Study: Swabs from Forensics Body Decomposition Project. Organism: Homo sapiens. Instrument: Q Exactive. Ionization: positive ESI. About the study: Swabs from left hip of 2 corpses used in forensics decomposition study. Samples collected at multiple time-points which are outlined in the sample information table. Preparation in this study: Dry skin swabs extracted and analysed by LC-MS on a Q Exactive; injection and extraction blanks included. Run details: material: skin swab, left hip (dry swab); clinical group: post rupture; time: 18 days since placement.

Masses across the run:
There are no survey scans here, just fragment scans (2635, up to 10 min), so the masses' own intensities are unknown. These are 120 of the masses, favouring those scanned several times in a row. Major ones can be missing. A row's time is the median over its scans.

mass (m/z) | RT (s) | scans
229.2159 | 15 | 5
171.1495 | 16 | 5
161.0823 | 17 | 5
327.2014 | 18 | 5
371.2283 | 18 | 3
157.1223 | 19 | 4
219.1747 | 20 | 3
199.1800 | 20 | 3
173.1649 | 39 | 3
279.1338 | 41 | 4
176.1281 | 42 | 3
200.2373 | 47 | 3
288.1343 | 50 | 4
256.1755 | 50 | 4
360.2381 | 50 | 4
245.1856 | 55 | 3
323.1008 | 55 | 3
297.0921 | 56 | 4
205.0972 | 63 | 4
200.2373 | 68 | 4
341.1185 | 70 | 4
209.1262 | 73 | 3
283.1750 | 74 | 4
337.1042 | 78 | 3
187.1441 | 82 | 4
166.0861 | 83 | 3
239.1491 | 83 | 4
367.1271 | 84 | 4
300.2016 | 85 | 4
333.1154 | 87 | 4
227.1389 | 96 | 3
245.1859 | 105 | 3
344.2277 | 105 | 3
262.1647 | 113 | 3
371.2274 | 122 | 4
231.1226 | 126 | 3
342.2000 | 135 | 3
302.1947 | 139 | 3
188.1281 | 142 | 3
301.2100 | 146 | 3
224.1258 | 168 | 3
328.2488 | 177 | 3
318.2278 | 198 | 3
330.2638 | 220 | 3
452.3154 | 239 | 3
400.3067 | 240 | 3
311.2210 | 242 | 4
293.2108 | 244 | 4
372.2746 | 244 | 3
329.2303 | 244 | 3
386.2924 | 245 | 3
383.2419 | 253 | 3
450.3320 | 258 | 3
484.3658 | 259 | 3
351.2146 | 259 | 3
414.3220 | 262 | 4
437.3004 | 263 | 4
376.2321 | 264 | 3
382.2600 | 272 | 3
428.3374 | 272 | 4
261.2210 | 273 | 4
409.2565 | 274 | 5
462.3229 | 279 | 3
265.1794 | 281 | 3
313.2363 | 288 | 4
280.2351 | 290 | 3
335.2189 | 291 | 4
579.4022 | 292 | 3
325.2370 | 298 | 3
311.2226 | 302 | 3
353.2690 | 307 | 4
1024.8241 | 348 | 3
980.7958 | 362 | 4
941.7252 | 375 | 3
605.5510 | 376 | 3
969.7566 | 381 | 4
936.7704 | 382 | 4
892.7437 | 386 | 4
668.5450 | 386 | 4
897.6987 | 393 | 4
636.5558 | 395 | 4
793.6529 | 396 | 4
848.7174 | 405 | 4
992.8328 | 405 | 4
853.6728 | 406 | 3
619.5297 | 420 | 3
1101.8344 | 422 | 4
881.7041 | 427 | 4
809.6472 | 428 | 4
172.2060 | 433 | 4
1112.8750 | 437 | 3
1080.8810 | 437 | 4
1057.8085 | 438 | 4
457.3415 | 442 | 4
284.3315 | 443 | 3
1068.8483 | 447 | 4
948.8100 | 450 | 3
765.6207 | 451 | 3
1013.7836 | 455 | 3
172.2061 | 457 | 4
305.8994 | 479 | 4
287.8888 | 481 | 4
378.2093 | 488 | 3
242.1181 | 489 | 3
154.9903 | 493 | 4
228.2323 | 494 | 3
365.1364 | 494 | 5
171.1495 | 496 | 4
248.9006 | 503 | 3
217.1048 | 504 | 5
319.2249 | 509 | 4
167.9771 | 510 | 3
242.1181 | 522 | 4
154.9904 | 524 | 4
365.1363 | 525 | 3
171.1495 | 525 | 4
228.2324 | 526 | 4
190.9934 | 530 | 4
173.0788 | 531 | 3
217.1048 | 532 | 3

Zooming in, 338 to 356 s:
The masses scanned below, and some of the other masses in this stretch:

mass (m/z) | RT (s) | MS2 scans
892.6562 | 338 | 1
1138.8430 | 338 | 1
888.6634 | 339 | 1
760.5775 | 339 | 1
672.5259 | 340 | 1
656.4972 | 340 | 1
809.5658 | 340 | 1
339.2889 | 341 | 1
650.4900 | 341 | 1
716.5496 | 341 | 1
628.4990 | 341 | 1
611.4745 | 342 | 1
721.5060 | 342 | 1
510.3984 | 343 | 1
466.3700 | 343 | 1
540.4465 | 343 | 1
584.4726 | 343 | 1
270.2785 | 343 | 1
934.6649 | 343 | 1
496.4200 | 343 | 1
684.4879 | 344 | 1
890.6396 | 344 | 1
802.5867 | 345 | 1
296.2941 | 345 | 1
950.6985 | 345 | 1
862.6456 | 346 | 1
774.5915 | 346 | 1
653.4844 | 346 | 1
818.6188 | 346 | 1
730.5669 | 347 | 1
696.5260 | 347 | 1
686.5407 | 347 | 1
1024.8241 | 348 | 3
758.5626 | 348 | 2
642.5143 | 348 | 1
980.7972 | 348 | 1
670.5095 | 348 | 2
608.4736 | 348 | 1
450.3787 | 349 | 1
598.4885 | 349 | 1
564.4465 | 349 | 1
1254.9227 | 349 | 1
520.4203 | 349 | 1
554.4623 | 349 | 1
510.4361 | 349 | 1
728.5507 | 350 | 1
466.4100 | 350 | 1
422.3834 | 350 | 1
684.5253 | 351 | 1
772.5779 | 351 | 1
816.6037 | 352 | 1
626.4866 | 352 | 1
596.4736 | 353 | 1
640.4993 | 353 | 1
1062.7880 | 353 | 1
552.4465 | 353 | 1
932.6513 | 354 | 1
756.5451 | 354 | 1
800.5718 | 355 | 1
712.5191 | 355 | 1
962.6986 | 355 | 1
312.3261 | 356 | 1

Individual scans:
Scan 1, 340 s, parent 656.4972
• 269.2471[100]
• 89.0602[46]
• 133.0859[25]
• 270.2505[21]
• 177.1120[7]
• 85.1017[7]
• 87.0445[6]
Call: C33H70NO11+; most likely C33H66O11 as [M+NH4]+. No structure assigned. Confidence 0.90. Class: Fatty Acyls.
Ranked candidates for C33H66O11 [M+NH4]+:
  16% CCCCCCCCCCCCCCC(=O)OCCOCCOCCOCCOCCOCCOCCOCCOCCO (in silico)
  3% CC(C)CCCCCCCCCCCC(=O)OCCOCCOCCOCCOCCOCCOCCOCCOCCO (in silico)
  81% none of these
Peaks:
  85.1017: C6H13+
  87.0445: C4H7O2+
  89.0602: C4H9O2+
  133.0859: C6H13O3+
  177.1120: C8H17O4+
  269.2471: C17H33O2+

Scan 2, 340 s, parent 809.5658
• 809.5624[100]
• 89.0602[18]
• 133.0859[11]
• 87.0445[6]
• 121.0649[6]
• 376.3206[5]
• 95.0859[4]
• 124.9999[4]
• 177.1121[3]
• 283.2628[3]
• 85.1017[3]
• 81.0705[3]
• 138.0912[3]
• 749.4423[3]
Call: Low-mass fragments fit 121.0649 C8H9O+, 95.0859 C7H11+, 89.0602 C4H9O2+, 87.0445 C4H7O2+, 85.1017 C6H13+, 81.0705 C6H9+. Possible markers: 89.0602 (polyethylene glycol unit). Formula: undetermined. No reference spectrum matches.

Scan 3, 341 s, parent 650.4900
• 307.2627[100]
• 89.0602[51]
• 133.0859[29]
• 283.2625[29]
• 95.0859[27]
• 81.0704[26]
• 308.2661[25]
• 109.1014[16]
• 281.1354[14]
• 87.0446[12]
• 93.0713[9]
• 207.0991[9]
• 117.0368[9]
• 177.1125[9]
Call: Low-mass fragments fit 133.0859 C6H13O3+, 109.1014 C8H13+, 95.0859 C7H11+, 89.0602 C4H9O2+, 87.0446 C4H7O2+, 81.0704 C6H9+. Possible markers: 133.0859 (polyethylene glycol unit), 89.0602 (polyethylene glycol unit). Formula: undetermined. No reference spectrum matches.

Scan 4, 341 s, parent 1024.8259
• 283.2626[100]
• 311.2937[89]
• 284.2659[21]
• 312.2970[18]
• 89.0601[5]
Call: Ion formula probably C56H114NO14+. Confidence 0.61.
Ranked candidates for C56H110O14 [M+NH4]+:
  39% CCCCCCCCCCCCCCCCCC(=O)OCCOCCOCCOCCOCCOCCOCCOCCOCCOCCOCCOC(=O)CCCCCCCCCCCCCCC
  61% none of these
Peaks:
  283.2626: C18H35O2+
  311.2937: C20H39O2+

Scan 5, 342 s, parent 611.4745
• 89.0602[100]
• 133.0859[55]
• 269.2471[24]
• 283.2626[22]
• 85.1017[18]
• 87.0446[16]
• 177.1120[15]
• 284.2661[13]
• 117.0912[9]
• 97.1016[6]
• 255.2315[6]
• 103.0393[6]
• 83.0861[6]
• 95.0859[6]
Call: Ion formula probably C32H67O10+. Another ion of the same compound would help confirm this. Confidence 0.67.
Peaks:
  83.0861: C6H11+
  85.1017: C6H13+
  87.0446: C4H7O2+
  89.0602: C4H9O2+
  95.0859: C7H11+
  97.1016: C7H13+
  103.0393: C4H7O3+
  117.0912: C6H13O2+
  133.0859: C6H13O3+
  177.1120: C8H17O4+
  255.2315: C16H31O2+
  269.2471: C17H33O2+
  283.2626: C18H35O2+

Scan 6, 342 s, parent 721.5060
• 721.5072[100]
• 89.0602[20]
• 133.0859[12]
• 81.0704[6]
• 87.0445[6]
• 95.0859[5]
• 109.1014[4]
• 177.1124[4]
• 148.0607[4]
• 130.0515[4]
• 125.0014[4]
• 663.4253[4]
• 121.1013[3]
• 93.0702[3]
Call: Low-mass fragments fit 109.1014 C8H13+, 95.0859 C7H11+, 93.0702 C7H9+, 89.0602 C4H9O2+, 87.0445 C4H7O2+, 81.0704 C6H9+. Possible markers: 89.0602 (polyethylene glycol unit). Formula: undetermined. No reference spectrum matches.

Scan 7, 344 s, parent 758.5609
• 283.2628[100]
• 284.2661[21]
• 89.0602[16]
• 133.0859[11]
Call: [M+NH4]+ of C38H76O13; probably CCCCCCCCCCCCCCCC(=O)OCCOCCOCCOCCOCCOCCOCCOCCOCCOCCOCCO or a near isomer. Confidence 0.72. Class: Fatty Acyls.
Peaks:
  89.0602: C4H9O2+
  133.0859: C6H13O3+
  283.2628: C18H35O2+

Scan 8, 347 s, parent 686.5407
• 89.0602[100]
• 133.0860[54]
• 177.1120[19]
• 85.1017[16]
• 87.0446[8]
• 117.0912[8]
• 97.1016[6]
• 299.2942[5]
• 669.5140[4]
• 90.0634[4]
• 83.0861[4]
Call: [M+NH4]+ of C35H72O11; a weak lead is CCCCCCCCCCCCCCCOCCOCCOCCOCCOCCOCCOCCOCCOCCOCCO or something close to it. Confidence 0.63. Class: Organooxygen compounds.
Peaks:
  83.0861: C6H11+
  85.1017: C6H13+
  87.0446: C4H7O2+
  89.0602: C4H9O2+
  97.1016: C7H13+
  117.0912: C6H13O2+
  133.0860: C6H13O3+
  177.1120: C8H17O4+
  299.2942: C19H39O2+
  669.5140: C35H73O11+ (loss of NH3)

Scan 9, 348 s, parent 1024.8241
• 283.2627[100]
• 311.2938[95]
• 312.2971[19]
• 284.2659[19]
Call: Ion formula probably C56H114NO14+. Confidence 0.61.
Ranked candidates for C56H110O14 [M+NH4]+:
  39% CCCCCCCCCCCCCCCCCC(=O)OCCOCCOCCOCCOCCOCCOCCOCCOCCOCCOCCOC(=O)CCCCCCCCCCCCCCC
  61% none of these
Peaks:
  283.2627: C18H35O2+
  311.2938: C20H39O2+

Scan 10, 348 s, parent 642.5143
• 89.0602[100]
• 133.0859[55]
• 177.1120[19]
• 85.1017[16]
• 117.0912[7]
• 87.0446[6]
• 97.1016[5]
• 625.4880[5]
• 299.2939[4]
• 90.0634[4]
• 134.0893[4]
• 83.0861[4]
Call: [M+NH4]+ of C33H68O10; a weak lead is CCCCCCCCCCCCCCCOCCOCCOCCOCCOCCOCCOCCOCCOCCO or something close to it. Confidence 0.52. Class: Organooxygen compounds.
Peaks:
  83.0861: C6H11+
  85.1017: C6H13+
  87.0446: C4H7O2+
  89.0602: C4H9O2+
  97.1016: C7H13+
  117.0912: C6H13O2+
  133.0859: C6H13O3+
  177.1120: C8H17O4+
  299.2939: C19H39O2+
  625.4880: C33H69O10+ (loss of NH3)

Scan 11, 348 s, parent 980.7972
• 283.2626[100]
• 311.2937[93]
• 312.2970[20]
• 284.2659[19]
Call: [M+NH4]+ of C54H106O13; a weak lead is CCCCCCCCCCCCCCCCCC(=O)OCCOCCOCCOCCOCCOCCOCCOCCOCCOCCOC(=O)CCCCCCCCCCCCCCC or something close to it. Confidence 0.60. Class: Glycerolipids.
Peaks:
  283.2626: C18H35O2+
  311.2937: C20H39O2+

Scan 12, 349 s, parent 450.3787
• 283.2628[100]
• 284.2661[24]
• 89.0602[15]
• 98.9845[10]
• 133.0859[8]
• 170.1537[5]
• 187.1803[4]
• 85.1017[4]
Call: The ion is C24H52NO6+. Some main peaks are unassigned, so the spectrum may be mixed.

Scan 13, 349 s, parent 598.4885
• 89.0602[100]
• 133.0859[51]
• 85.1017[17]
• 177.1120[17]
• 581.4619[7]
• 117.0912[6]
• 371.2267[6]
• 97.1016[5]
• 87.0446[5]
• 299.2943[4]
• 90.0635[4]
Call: [M+NH4]+ of C31H64O9; a weak lead is CCCCCCCCCCCCCCCOCCOCCOCCOCCOCCOCCOCCOCCO or something close to it. Confidence 0.68. Class: Organooxygen compounds.
Peaks:
  85.1017: C6H13+
  87.0446: C4H7O2+
  97.1016: C7H13+
  117.0912: C6H13O2+
  299.2943: C19H39O2+
  371.2267: C16H35O9+
  581.4619: C31H65O9+ (loss of NH3)

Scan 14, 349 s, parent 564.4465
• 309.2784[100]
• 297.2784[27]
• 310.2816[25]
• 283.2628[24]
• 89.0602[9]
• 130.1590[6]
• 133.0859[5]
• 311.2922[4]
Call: [M+NH4]+ of C30H58O8; a weak lead is CCCCCCCCC=CCCCCCCCC(=O)OCCOCCOCCOCCOCCOCCO or something close to it. Confidence 0.63. Class: Fatty Acyls.
Peaks:
  283.2628: C18H35O2+
  297.2784: C19H37O2+
  309.2784: C20H37O2+

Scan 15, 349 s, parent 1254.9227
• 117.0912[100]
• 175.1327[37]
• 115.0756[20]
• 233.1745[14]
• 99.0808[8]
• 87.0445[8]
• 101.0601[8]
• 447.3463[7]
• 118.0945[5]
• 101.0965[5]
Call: Likely CC(O)COC(C)COC(C)COC(C)COC(C)COC(C)COC(C)COC(C)COC(C)COC(C)COC(C)COC(C)COC(C)COC(C)COC(C)COC(C)COC(C)COC(C)COC(C)COC(C)COC(C)CO (C63H128O22, [M+NH4]+). Confidence 0.75.
Ranked candidates for C63H128O22 [M+NH4]+:
  75% CC(O)COC(C)COC(C)COC(C)COC(C)COC(C)COC(C)COC(C)COC(C)COC(C)COC(C)COC(C)COC(C)COC(C)COC(C)COC(C)COC(C)COC(C)COC(C)COC(C)COC(C)CO
  25% none of these
Peaks:
  87.0445: C4H7O2+
  99.0808: C6H11O+
  101.0601: C5H9O2+
  101.0965: C6H13O+
  115.0756: C6H11O2+
  117.0912: C6H13O2+
  175.1327: C9H19O3+
  233.1745: C12H25O4+
  447.3463: C28H47O4+

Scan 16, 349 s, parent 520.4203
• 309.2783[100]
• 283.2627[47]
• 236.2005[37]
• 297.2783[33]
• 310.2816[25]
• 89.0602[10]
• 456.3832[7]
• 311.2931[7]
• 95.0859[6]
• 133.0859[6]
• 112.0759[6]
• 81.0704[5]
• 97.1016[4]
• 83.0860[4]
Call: Ion formula probably C28H58NO7+. Another ion of the same compound would help confirm this.

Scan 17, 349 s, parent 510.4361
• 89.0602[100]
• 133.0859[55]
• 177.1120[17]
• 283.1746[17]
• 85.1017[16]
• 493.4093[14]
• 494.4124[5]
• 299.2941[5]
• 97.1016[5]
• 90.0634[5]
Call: [M+NH4]+ of C27H56O7; a weak lead is CCCCCCCCCCCCCCCOCCOCCOCCOCCOCCOCCO or something close to it. Confidence 0.51. Class: Organooxygen compounds.
Peaks:
  85.1017: C6H13+
  97.1016: C7H13+
  283.1746: C12H27O7+
  493.4093: C27H57O7+ (loss of NH3)

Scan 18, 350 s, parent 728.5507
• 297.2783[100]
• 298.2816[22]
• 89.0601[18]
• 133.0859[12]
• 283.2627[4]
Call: C37H78NO12+; most likely C37H74O12 as [M+NH4]+. No structure assigned. Confidence 0.87.
Ranked candidates for C37H74O12 [M+NH4]+:
  19% CCCCCCCCCCCCCCCCC(=O)OCCOCCOCCOCCOCCOCCOCCOCCOCCOCCO (in silico)
  81% none of these
Peaks:
  89.0601: C4H9O2+
  133.0859: C6H13O3+
  283.2627: C18H35O2+
  297.2783: C19H37O2+

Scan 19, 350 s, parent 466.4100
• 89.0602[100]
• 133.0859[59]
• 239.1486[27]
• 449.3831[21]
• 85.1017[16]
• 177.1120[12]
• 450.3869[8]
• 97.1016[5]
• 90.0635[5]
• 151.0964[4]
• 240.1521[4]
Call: [M+NH4]+ of C25H52O6; a weak lead is CCCCCCCCCCCCCCCOCCOCCOCCOCCOCCO or something close to it. Confidence 0.54. Class: Organooxygen compounds.
Peaks:
  85.1017: C6H13+
  97.1016: C7H13+
  151.0964: C6H15O4+
  239.1486: C10H23O6+
  449.3831: C25H53O6+ (loss of NH3)

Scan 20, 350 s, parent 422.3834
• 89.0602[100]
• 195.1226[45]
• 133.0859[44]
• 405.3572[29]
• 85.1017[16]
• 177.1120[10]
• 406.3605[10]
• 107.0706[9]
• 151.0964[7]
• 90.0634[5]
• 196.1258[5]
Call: [M+NH4]+ of C23H48O5; a weak lead is 2-[2-[2-(2-pentadecoxyethoxy)ethoxy]ethoxy]ethanol, CCCCCCCCCCCCCCCOCCOCCOCCOCCO or something close to it. Confidence 0.53. Class: Organooxygen compounds.
Peaks:
  85.1017: C6H13+
  107.0706: C4H11O3+
  151.0964: C6H15O4+
  195.1226: C8H19O5+
  405.3572: C23H49O5+ (loss of NH3)

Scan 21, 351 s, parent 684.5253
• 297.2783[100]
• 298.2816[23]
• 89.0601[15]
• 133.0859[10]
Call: Low-mass fragments fit 89.0601 C4H9O2+. Possible markers: 89.0601 (polyethylene glycol unit). Formula candidates: C35H74NO11+ 0.38. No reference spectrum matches.

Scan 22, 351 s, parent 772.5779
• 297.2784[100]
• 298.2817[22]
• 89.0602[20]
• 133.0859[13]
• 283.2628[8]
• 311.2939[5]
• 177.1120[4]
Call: C39H82NO13+; most likely C39H78O13 as [M+NH4]+. No structure assigned. Confidence 0.82.
Ranked candidates for C39H78O13 [M+NH4]+:
  19% CCCCCCCCCCCCCCCCC(=O)OCCOCCOCCOCCOCCOCCOCCOCCOCCOCCOCCO (in silico)
  81% none of these
Peaks:
  89.0602: C4H9O2+
  133.0859: C6H13O3+
  177.1120: C8H17O4+
  283.2628: C18H35O2+
  297.2784: C19H37O2+
  311.2939: C20H39O2+

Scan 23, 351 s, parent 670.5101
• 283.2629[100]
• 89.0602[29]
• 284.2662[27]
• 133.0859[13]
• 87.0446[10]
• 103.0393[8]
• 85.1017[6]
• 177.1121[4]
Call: [M+NH4]+ of C34H68O11; probably CCCCCCCCCCCCCCCC(=O)OCCOCCOCCOCCOCCOCCOCCOCCOCCO or a near isomer. Confidence 0.73. Class: Fatty Acyls.
Peaks:
  85.1017: C6H13+
  87.0446: C4H7O2+
  89.0602: C4H9O2+
  103.0393: C4H7O3+
  133.0859: C6H13O3+
  177.1121: C8H17O4+
  283.2629: C18H35O2+

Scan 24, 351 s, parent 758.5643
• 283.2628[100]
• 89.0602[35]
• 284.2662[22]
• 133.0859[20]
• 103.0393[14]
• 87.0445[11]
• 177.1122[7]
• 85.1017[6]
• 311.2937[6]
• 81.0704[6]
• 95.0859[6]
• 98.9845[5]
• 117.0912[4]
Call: [M+NH4]+ of C38H76O13; a weak lead is CCCCCCCCCCCCCCCC(=O)OCCOCCOCCOCCOCCOCCOCCOCCOCCOCCOCCO or something close to it. Confidence 0.61.
Peaks:
  81.0704: C6H9+
  85.1017: C6H13+
  87.0445: C4H7O2+
  89.0602: C4H9O2+
  95.0859: C7H11+
  103.0393: C4H7O3+
  117.0912: C6H13O2+
  133.0859: C6H13O3+
  177.1122: C8H17O4+
  283.2628: C18H35O2+
  311.2937: C20H39O2+

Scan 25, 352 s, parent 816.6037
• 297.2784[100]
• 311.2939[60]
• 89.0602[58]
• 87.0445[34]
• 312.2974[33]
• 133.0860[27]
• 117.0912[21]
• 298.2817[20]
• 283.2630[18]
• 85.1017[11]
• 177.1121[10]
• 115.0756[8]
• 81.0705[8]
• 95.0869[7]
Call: Low-mass fragments fit 133.0860 C6H13O3+, 117.0912 C6H13O2+, 115.0756 C6H11O2+, 89.0602 C4H9O2+, 87.0445 C4H7O2+, 85.1017 C6H13+, 81.0705 C6H9+. Possible markers: 133.0860 (polyethylene glycol unit), 89.0602 (polyethylene glycol unit). Formula: undetermined. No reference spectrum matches.

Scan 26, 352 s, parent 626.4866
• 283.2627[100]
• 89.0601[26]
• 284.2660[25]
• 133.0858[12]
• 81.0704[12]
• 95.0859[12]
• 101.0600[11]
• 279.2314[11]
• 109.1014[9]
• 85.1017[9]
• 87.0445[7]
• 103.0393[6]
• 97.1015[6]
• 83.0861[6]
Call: [M+NH4]+ of C32H64O10; a weak lead is CCCCCCCCCCCCCCCC(=O)OCCOCCOCCOCCOCCOCCOCCOCCO or something close to it. A better scan would help confirm this. Confidence 0.57.
Peaks:
  81.0704: C6H9+
  83.0861: C6H11+
  85.1017: C6H13+
  87.0445: C4H7O2+
  89.0601: C4H9O2+
  95.0859: C7H11+
  97.1015: C7H13+
  101.0600: C5H9O2+
  103.0393: C4H7O3+
  109.1014: C8H13+
  133.0858: C6H13O3+
  279.2314: C18H31O2+
  283.2627: C18H35O2+

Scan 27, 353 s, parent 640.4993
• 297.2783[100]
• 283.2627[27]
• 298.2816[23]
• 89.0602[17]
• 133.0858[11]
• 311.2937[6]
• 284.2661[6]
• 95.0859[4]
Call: C33H70NO10+; most likely C33H66O10 as [M+NH4]+. No structure assigned. Confidence 0.86. Class: Fatty Acyls.
Ranked candidates for C33H66O10 [M+NH4]+:
  20% CCCCCCCCCCCCCCCCC(=O)OCCOCCOCCOCCOCCOCCOCCOCCO (in silico)
  80% none of these
Peaks:
  89.0602: C4H9O2+
  95.0859: C7H11+
  133.0858: C6H13O3+
  283.2627: C18H35O2+
  297.2783: C19H37O2+
  311.2937: C20H39O2+

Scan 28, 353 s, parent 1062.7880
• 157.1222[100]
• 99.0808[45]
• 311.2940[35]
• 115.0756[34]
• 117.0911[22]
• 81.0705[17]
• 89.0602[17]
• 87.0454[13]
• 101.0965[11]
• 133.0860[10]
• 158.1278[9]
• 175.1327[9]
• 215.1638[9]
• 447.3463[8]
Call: Low-mass fragments fit 133.0860 C6H13O3+, 117.0911 C6H13O2+, 115.0756 C6H11O2+, 101.0965 C6H13O+, 99.0808 C6H11O+, 89.0602 C4H9O2+, 81.0705 C6H9+. Possible markers: 89.0602 (polyethylene glycol unit). Formula: undetermined. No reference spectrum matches.

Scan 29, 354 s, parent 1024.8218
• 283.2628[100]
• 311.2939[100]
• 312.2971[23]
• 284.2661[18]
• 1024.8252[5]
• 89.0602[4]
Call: Ion formula probably C56H114NO14+. Confidence 0.61.
Ranked candidates for C56H110O14 [M+NH4]+:
  39% CCCCCCCCCCCCCCCCCC(=O)OCCOCCOCCOCCOCCOCCOCCOCCOCCOCCOCCOC(=O)CCCCCCCCCCCCCCC
  61% none of these
Peaks:
  283.2628: C18H35O2+
  311.2939: C20H39O2+
  1024.8252: C56H114NO14+ precursor

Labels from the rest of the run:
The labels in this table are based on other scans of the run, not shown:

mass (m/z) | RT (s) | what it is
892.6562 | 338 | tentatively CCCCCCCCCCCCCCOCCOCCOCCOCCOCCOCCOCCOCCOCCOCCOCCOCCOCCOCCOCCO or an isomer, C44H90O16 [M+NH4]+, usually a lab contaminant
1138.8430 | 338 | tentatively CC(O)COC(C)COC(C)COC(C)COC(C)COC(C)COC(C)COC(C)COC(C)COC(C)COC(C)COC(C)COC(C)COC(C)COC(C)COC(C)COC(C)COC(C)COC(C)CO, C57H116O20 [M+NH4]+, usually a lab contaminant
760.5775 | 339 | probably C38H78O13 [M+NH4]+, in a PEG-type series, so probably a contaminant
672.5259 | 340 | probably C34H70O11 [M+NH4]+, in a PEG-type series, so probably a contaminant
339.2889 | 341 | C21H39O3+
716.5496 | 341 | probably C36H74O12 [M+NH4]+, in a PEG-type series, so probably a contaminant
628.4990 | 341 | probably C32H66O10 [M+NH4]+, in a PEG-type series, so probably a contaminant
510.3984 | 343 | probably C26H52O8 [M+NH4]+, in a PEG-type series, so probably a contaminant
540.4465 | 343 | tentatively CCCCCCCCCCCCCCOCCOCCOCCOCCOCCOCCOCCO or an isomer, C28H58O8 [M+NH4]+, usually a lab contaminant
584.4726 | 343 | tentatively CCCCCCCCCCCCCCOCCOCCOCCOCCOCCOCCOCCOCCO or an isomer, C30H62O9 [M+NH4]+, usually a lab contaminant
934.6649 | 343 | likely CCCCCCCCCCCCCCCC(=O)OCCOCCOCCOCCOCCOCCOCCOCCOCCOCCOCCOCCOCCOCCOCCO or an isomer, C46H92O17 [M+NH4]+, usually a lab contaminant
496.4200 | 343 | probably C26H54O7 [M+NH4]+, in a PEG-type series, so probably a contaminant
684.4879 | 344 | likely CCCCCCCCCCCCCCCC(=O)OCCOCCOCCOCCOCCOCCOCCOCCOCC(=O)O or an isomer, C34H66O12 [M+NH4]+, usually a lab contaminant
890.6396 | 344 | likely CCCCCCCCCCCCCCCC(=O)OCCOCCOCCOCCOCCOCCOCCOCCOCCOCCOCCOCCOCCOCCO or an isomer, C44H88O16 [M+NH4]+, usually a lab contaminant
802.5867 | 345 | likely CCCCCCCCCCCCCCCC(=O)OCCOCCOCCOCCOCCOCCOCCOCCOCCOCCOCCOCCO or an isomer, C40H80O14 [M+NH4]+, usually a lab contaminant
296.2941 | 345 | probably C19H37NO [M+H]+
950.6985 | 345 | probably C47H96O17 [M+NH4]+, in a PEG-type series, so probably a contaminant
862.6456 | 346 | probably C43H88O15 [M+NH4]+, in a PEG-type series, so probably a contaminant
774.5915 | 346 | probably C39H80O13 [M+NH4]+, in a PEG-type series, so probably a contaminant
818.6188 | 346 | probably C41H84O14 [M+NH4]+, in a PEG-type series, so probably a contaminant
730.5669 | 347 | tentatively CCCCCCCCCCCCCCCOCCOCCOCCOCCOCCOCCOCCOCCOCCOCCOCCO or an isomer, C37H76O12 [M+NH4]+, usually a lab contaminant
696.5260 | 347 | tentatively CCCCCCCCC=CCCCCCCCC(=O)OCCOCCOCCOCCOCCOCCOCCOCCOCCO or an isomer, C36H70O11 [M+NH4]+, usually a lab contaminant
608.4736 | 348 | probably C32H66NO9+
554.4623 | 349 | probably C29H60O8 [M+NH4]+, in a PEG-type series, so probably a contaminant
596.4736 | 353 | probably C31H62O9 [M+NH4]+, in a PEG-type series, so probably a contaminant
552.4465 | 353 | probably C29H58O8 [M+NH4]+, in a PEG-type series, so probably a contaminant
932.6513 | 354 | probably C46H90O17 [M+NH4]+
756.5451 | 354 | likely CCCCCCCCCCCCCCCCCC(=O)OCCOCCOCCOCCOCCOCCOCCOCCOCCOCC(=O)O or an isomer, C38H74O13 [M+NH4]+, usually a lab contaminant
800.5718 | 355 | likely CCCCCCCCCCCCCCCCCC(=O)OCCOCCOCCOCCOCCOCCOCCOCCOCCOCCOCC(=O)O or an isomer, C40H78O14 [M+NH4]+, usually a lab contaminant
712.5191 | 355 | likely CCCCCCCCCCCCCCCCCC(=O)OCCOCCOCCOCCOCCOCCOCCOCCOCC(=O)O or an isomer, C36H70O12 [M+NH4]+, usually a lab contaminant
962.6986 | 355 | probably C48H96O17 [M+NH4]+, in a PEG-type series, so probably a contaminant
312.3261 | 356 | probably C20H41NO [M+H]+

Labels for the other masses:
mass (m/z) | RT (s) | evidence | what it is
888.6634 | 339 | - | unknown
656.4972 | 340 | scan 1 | probably C33H66O11 [M+NH4]+
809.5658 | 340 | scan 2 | unknown
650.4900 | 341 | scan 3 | unknown
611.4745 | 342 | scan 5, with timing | probably [M+H]+ of the molecule that gives 628.4990 (C32H66O10), in a PEG-type series, so probably a contaminant
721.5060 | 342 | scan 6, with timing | probably [M+Na]+ of the molecule that gives 716.5496 (C36H74O12), in a PEG-type series, so probably a contaminant
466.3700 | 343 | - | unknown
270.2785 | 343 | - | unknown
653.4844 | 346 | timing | probably [M+H]+ of the molecule that gives 670.5095 (C34H68O11), usually a lab contaminant
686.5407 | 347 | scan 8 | tentatively CCCCCCCCCCCCCCCOCCOCCOCCOCCOCCOCCOCCOCCOCCOCCO or an isomer, C35H72O11 [M+NH4]+, usually a lab contaminant
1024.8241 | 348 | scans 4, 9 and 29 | tentatively C56H114NO14+
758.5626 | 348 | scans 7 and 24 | likely CCCCCCCCCCCCCCCC(=O)OCCOCCOCCOCCOCCOCCOCCOCCOCCOCCOCCO or an isomer, C38H76O13 [M+NH4]+, usually a lab contaminant
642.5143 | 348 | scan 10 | tentatively CCCCCCCCCCCCCCCOCCOCCOCCOCCOCCOCCOCCOCCOCCO or an isomer, C33H68O10 [M+NH4]+, usually a lab contaminant
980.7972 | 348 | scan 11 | tentatively CCCCCCCCCCCCCCCCCC(=O)OCCOCCOCCOCCOCCOCCOCCOCCOCCOCCOC(=O)CCCCCCCCCCCCCCC or an isomer, C54H106O13 [M+NH4]+, usually a lab contaminant
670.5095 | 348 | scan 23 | likely CCCCCCCCCCCCCCCC(=O)OCCOCCOCCOCCOCCOCCOCCOCCOCCO or an isomer, C34H68O11 [M+NH4]+, usually a lab contaminant
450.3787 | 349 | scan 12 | probably C24H52NO6+ (the spectrum may be mixed)
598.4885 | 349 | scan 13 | tentatively CCCCCCCCCCCCCCCOCCOCCOCCOCCOCCOCCOCCOCCO or an isomer, C31H64O9 [M+NH4]+, usually a lab contaminant
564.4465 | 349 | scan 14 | tentatively CCCCCCCCC=CCCCCCCCC(=O)OCCOCCOCCOCCOCCOCCO or an isomer, C30H58O8 [M+NH4]+, usually a lab contaminant
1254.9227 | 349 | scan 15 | likely CC(O)COC(C)COC(C)COC(C)COC(C)COC(C)COC(C)COC(C)COC(C)COC(C)COC(C)COC(C)COC(C)COC(C)COC(C)COC(C)COC(C)COC(C)COC(C)COC(C)COC(C)CO, C63H128O22 [M+NH4]+, usually a lab contaminant
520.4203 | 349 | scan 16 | tentatively C28H58NO7+
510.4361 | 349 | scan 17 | tentatively CCCCCCCCCCCCCCCOCCOCCOCCOCCOCCOCCO or an isomer, C27H56O7 [M+NH4]+, usually a lab contaminant
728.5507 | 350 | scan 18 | probably C37H74O12 [M+NH4]+, in a PEG-type series, so probably a contaminant
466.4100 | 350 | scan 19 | tentatively CCCCCCCCCCCCCCCOCCOCCOCCOCCOCCO or an isomer, C25H52O6 [M+NH4]+, usually a lab contaminant
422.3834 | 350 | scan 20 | tentatively 2-[2-[2-(2-pentadecoxyethoxy)ethoxy]ethoxy]ethanol or an isomer, C23H48O5 [M+NH4]+, usually a lab contaminant
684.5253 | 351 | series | likely an ethoxylated polymer, one of a series 44.026 Da apart in neutral mass
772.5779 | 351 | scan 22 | probably C39H78O13 [M+NH4]+, in a PEG-type series, so probably a contaminant
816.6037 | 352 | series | likely an ethoxylated polymer, one of a series 44.026 Da apart in neutral mass
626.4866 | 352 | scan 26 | tentatively CCCCCCCCCCCCCCCC(=O)OCCOCCOCCOCCOCCOCCOCCOCCO or an isomer, C32H64O10 [M+NH4]+, usually a lab contaminant
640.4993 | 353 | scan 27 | probably C33H66O10 [M+NH4]+, in a PEG-type series, so probably a contaminant
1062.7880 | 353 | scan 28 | unknown

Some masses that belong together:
- At 341 s, 2 masses probably come from one molecule, C36H74O12, in a PEG-type series, so probably a contaminant: 716.5496 [M+NH4]+ and 721.5060 [M+Na]+.
- At 341 s, 2 masses probably come from one molecule, C32H66O10, in a PEG-type series, so probably a contaminant: 628.4990 [M+NH4]+ and 611.4745 [M+H]+.
- At 348 s, 2 masses probably come from one molecule, likely CCCCCCCCCCCCCCCC(=O)OCCOCCOCCOCCOCCOCCOCCOCCOCCO or an isomer (C34H68O11), usually a lab contaminant: 670.5095 [M+NH4]+ and 653.4844 [M+H]+.